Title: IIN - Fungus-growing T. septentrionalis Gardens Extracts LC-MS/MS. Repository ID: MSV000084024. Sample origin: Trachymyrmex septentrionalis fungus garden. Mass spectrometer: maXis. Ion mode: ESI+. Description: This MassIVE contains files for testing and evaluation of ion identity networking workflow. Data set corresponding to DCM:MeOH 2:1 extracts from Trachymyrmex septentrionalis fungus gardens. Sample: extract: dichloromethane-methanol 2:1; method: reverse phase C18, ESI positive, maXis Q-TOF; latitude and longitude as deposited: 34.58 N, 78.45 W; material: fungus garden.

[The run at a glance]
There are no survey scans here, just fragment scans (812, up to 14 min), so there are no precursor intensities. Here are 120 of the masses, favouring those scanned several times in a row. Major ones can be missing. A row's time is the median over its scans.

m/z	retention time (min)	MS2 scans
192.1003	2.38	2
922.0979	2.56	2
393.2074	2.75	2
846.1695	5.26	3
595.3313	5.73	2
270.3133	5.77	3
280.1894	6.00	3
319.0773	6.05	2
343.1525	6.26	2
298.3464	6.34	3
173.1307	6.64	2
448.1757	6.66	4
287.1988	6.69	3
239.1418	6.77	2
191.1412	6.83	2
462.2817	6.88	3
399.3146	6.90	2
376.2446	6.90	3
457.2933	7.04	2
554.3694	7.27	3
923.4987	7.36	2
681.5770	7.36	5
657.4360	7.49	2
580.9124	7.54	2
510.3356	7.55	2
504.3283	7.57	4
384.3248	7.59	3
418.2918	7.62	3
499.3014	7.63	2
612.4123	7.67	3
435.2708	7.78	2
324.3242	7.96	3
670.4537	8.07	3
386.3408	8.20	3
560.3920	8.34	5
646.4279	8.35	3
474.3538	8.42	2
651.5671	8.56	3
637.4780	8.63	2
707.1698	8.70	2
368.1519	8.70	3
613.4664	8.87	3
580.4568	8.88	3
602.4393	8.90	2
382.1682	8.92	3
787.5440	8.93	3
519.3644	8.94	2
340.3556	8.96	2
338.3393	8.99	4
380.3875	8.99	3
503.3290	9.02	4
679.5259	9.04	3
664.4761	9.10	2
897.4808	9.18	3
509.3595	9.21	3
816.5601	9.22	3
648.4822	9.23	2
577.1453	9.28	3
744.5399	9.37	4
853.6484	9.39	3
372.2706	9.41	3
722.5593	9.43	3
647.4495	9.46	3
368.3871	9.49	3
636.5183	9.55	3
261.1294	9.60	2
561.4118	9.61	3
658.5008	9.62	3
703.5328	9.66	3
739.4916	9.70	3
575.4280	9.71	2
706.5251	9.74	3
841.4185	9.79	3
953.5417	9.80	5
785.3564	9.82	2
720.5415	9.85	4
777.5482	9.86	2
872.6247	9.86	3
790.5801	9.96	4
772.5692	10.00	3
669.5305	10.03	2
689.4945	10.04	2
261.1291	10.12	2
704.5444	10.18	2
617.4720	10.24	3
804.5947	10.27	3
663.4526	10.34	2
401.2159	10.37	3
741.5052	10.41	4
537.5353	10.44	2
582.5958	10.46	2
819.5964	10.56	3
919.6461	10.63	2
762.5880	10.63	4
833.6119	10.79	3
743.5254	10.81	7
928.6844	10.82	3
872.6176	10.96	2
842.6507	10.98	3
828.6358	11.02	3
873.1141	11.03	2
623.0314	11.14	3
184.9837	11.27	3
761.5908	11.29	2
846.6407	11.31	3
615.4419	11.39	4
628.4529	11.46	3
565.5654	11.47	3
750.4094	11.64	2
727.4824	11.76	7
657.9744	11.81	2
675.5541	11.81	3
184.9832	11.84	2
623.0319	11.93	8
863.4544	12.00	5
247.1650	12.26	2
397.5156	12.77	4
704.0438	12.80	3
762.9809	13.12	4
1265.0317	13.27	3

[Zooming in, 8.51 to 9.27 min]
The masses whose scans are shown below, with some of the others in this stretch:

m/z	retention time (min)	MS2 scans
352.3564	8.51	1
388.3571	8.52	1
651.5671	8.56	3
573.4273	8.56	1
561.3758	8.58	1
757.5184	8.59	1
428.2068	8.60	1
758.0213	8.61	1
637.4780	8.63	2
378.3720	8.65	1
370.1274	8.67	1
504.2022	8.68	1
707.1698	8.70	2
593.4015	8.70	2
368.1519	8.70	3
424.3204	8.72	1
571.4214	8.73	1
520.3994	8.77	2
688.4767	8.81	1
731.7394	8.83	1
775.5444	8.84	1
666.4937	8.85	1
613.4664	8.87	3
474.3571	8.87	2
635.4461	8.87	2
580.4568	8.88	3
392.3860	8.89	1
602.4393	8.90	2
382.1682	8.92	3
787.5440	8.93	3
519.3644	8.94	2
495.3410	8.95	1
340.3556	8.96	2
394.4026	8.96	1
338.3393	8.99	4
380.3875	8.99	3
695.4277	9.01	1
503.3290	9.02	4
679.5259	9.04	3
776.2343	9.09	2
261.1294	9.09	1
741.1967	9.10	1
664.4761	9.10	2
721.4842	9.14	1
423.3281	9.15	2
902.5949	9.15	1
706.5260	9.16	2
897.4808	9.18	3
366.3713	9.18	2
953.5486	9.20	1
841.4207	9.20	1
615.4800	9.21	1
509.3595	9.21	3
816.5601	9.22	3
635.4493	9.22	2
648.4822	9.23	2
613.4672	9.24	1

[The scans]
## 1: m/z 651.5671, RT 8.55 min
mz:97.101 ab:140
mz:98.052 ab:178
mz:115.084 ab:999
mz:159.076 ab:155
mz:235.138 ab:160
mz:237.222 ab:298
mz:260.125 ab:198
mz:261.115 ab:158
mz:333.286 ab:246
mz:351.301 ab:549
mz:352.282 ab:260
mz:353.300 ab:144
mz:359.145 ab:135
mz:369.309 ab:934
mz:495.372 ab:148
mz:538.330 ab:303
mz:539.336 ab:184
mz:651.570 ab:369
Composition C39H75N2O5+; not identified further. A better scan would help confirm this.

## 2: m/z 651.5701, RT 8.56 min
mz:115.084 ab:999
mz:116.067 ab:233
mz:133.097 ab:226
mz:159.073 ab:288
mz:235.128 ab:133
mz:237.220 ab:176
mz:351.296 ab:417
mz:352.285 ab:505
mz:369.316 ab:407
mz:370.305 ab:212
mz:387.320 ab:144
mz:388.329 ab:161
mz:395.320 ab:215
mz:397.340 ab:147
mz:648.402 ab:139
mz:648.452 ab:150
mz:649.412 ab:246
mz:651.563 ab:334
Ion formula probably C39H75N2O5+. A better scan would help confirm this.

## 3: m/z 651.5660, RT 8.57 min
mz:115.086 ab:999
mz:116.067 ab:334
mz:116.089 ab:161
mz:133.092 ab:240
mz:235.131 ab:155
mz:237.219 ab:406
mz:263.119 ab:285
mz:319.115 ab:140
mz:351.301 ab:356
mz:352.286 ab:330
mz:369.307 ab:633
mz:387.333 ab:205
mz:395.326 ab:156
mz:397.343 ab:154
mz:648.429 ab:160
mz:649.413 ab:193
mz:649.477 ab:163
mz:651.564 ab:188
Ion formula probably C39H75N2O5+. A better scan would help confirm this.

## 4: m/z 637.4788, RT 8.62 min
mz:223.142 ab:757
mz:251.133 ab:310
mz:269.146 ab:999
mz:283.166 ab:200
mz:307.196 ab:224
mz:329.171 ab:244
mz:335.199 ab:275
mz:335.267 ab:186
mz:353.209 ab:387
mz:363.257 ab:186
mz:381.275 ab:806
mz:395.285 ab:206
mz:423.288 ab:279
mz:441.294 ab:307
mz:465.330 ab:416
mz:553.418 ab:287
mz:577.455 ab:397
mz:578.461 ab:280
Ion formula probably C39H66NaO5+. Another ion of the same compound would help confirm this.

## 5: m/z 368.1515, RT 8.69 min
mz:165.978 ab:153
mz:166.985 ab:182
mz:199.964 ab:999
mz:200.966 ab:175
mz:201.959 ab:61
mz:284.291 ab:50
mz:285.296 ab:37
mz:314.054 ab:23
Ion formula probably C19H30NS3+.

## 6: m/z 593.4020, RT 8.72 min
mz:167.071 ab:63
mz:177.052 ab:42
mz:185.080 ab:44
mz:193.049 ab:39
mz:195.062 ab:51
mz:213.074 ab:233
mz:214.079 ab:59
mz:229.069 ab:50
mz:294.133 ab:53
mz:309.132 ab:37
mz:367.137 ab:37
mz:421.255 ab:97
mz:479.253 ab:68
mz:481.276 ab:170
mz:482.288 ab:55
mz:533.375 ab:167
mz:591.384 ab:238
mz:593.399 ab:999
Composition C32H58NaO8+; not identified further.

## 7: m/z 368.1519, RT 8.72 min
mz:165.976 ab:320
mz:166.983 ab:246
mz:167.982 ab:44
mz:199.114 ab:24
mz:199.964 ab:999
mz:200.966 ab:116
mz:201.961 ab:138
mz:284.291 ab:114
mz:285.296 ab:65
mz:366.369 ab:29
Ion formula probably C19H30NS3+.

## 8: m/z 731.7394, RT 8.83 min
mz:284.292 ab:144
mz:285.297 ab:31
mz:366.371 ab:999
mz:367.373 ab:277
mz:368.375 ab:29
Ion formula probably C48H95N2O2+.

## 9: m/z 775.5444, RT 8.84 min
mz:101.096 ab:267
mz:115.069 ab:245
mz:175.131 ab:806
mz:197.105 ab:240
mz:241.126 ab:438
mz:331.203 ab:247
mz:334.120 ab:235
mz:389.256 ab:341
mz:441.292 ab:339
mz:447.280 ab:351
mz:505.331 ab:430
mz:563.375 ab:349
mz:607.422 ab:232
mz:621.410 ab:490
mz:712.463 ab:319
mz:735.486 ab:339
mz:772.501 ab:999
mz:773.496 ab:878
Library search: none. No confident formula.

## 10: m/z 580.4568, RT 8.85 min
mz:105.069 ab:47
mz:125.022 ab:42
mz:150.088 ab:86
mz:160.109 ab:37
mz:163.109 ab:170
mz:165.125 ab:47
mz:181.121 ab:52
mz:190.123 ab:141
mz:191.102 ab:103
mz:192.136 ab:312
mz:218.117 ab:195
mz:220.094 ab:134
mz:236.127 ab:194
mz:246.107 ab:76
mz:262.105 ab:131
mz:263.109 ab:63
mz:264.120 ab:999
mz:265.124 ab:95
Ion formula probably C34H62NO6+. Another ion of the same compound would help confirm this. Much of the strong signal is not assigned to this ion.

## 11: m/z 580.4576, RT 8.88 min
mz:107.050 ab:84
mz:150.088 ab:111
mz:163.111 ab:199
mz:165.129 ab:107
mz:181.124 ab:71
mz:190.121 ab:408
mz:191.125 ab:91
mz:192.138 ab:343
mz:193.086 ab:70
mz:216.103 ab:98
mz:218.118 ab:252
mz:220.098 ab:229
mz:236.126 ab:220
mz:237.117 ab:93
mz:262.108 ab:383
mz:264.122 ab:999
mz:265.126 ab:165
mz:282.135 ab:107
Ion formula probably C34H62NO6+. Another ion of the same compound would help confirm this.

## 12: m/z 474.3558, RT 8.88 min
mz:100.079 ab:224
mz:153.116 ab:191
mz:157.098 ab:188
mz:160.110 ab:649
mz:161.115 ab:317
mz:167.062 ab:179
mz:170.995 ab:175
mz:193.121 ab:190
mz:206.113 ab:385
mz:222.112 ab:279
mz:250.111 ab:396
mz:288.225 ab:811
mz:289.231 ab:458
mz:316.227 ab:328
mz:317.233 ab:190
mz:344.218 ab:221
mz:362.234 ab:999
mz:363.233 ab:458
Ion formula probably C29H48NO4+. Much of the strong signal is not assigned to this ion.

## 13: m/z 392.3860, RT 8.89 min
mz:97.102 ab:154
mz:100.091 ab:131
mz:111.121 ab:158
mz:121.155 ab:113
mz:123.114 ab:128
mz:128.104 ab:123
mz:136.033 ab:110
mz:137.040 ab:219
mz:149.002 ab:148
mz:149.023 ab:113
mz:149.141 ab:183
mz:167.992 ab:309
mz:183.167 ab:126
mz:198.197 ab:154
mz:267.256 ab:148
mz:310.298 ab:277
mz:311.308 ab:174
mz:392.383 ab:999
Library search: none. No confident formula. By mass alone: 149.141 C5H17N4O+, 97.102 C7H13+.

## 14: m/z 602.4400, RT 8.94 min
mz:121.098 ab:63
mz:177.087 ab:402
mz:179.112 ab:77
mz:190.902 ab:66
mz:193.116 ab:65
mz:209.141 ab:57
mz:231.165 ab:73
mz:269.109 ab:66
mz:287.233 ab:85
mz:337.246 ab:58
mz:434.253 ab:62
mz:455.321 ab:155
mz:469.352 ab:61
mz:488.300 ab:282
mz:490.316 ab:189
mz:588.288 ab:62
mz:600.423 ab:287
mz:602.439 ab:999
Ion formula probably C34H61NNaO6+. A better scan would help confirm this.

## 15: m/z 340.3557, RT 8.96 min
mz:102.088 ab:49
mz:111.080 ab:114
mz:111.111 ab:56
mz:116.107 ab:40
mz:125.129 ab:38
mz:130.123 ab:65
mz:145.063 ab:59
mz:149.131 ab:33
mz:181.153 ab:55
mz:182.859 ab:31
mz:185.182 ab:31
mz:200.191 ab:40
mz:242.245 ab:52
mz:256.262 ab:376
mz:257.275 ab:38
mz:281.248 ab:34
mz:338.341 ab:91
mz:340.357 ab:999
Likely formula C22H45NO ([M+H]+, ion C22H46NO+).
Possible structures for C22H45NO [M+H]+ (probability): N-hexylhexadecanamide, CCCCCCCCCCCCCCCC(=O)NCCCCCC: 0.45 | not listed: 0.55

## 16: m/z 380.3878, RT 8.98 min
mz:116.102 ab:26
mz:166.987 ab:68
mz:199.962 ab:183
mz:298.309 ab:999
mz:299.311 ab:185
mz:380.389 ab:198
Ion formula probably C25H50NO+. A better scan would help confirm this.

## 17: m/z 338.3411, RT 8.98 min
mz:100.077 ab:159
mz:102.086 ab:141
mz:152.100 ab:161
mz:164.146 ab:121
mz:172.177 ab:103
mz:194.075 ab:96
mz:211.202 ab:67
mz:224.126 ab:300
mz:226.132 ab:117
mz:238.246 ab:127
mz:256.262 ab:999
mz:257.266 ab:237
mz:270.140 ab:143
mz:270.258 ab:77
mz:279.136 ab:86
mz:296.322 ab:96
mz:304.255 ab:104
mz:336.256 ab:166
Composition C22H44NO+; not identified further. Much of the strong signal is not assigned to this ion.

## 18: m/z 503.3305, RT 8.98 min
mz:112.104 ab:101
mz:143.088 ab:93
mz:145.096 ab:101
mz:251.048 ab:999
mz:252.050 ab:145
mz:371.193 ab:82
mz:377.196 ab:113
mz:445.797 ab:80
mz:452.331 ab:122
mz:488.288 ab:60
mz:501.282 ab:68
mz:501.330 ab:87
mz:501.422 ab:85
Ion formula probably C30H48O4P+. A better scan would help confirm this.

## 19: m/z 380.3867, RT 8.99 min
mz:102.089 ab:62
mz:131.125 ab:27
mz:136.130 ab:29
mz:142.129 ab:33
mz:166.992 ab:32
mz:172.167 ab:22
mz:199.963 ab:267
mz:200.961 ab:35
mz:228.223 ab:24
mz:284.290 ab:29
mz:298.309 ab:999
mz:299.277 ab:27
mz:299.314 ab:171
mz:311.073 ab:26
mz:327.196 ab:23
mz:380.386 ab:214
Ion formula probably C25H50NO+. A better scan would help confirm this.

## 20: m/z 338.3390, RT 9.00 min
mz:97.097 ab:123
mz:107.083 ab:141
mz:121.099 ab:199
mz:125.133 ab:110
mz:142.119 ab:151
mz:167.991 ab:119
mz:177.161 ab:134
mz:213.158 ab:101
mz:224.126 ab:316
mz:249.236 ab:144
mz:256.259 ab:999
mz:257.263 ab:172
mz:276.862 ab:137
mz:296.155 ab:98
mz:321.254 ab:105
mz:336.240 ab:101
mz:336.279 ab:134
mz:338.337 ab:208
Composition C22H44NO+; not identified further. A better scan would help confirm this. Much of the strong signal is not assigned to this ion.

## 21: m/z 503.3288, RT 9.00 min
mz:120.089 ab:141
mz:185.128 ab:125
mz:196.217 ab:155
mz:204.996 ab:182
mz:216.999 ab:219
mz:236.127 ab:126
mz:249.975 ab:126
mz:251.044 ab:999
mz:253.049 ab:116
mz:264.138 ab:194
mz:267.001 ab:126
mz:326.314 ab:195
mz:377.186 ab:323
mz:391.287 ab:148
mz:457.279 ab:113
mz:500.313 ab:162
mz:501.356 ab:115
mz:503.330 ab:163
Ion formula probably C30H48O4P+. A better scan would help confirm this. Much of the strong signal is not assigned to this ion.

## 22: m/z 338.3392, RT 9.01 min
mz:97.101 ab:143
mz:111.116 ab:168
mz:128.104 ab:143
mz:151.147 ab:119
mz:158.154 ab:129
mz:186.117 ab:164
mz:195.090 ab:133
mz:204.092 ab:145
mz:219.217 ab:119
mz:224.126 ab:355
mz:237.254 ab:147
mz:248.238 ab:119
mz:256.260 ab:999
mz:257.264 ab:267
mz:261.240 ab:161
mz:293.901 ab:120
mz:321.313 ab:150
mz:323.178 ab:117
Composition C22H44NO+; not identified further. A better scan would help confirm this. Much of the strong signal is not assigned to this ion.

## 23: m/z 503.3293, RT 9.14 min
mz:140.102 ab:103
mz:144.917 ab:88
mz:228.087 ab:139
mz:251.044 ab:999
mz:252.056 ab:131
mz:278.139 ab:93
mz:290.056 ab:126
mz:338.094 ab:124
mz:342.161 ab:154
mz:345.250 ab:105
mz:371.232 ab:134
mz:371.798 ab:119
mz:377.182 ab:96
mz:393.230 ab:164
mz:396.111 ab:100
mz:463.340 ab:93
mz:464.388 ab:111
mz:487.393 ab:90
Ion formula probably C30H48O4P+. A better scan would help confirm this. Much of the strong signal is not assigned to this ion.

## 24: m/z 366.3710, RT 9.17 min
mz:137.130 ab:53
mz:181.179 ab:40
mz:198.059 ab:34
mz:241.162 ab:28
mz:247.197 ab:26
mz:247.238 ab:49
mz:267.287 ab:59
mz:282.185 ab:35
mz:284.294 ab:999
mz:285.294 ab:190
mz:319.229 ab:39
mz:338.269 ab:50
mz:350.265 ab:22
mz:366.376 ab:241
Likely N-cyclohexyloctadecanamide, CCCCCCCCCCCCCCCCCC(=O)NC1CCCCC1 or a close isomer (C24H47NO, [M+H]+). A better scan would help confirm this.

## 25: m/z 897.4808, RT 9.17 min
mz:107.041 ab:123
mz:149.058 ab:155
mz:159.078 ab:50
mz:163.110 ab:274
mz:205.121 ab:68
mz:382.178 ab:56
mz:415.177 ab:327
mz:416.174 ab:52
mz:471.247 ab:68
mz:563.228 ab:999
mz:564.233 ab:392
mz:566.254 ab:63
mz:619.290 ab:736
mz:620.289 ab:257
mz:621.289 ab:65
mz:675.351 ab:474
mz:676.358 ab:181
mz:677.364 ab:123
Ion formula probably C53H69O12+.
Possible structures for C53H68O12 [M+H]+ (probability): CC(C)(C)c1cc(CCC(=O)OCC(COC(=O)CCc2ccc(O)cc2)(COC(=O)CCc2ccc(O)cc2)COC(=O)CCc2cc(C(C)(C)C)c(O)c(C(C)(C)C)c2)ccc1O (in silico): 0.14 | not listed: 0.86

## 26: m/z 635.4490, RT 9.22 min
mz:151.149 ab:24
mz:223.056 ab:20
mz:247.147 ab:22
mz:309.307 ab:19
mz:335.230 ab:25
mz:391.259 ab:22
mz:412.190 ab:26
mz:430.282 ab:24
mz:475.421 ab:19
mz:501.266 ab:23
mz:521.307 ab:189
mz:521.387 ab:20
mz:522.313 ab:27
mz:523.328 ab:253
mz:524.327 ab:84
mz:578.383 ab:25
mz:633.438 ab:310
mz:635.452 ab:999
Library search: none. Ranked ion formulas (unconfirmed): C35H64NaO8+, score 0.12. By mass alone: 151.149 C11H19+.

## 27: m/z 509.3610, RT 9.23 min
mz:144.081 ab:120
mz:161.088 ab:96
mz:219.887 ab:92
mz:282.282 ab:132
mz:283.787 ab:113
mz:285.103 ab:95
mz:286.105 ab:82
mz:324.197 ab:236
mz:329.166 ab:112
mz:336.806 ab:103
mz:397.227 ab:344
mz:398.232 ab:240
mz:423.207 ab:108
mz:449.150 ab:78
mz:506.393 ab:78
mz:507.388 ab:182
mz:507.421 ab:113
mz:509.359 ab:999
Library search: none. No confident formula. By mass alone: 144.081 C10H10N+.

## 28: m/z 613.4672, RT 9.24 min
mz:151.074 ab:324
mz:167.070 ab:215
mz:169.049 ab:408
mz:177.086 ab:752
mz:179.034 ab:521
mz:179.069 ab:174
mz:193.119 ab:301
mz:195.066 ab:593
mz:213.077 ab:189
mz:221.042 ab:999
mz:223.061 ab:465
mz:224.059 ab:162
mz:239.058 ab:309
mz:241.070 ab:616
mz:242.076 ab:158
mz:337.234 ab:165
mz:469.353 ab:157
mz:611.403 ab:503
Ion formula probably C35H65O8+.

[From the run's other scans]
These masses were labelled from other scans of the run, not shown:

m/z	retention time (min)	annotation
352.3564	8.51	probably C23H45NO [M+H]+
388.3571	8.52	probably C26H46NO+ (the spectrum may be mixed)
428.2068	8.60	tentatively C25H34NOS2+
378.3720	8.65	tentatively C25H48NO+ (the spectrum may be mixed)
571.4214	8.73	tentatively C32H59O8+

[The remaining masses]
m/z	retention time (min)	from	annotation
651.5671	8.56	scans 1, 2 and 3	probably C39H75N2O5+
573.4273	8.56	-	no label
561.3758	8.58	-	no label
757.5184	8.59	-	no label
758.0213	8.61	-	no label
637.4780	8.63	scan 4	tentatively C39H66NaO5+
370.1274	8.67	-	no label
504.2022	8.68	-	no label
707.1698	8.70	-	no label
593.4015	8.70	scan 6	C32H58NaO8+
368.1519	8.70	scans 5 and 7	tentatively C19H30NS3+
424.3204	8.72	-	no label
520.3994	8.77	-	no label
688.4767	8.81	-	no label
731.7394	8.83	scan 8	tentatively C48H95N2O2+
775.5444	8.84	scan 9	no label
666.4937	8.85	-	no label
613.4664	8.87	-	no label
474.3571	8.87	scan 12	tentatively C29H48NO4+ (the spectrum may be mixed)
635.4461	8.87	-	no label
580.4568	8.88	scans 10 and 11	tentatively C34H62NO6+ (the spectrum may be mixed)
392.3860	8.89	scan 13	no label
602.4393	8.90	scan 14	tentatively C34H61NNaO6+
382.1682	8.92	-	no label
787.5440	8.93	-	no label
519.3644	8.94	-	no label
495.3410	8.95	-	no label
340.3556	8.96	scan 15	probably C22H45NO [M+H]+
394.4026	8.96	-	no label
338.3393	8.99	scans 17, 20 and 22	probably C22H44NO+ (the spectrum may be mixed)
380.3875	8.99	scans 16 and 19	tentatively C25H50NO+
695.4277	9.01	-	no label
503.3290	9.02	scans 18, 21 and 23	tentatively C30H48O4P+
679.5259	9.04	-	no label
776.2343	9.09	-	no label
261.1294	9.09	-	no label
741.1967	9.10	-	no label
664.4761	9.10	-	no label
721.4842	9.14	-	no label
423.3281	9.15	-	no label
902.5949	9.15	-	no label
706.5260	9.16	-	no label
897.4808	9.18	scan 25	tentatively C53H69O12+
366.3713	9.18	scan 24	likely N-cyclohexyloctadecanamide or an isomer, C24H47NO [M+H]+, usually a lab contaminant
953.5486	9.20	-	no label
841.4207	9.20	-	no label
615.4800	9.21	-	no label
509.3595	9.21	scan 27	no label
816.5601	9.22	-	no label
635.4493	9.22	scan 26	no label
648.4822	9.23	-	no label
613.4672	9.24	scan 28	tentatively C35H65O8+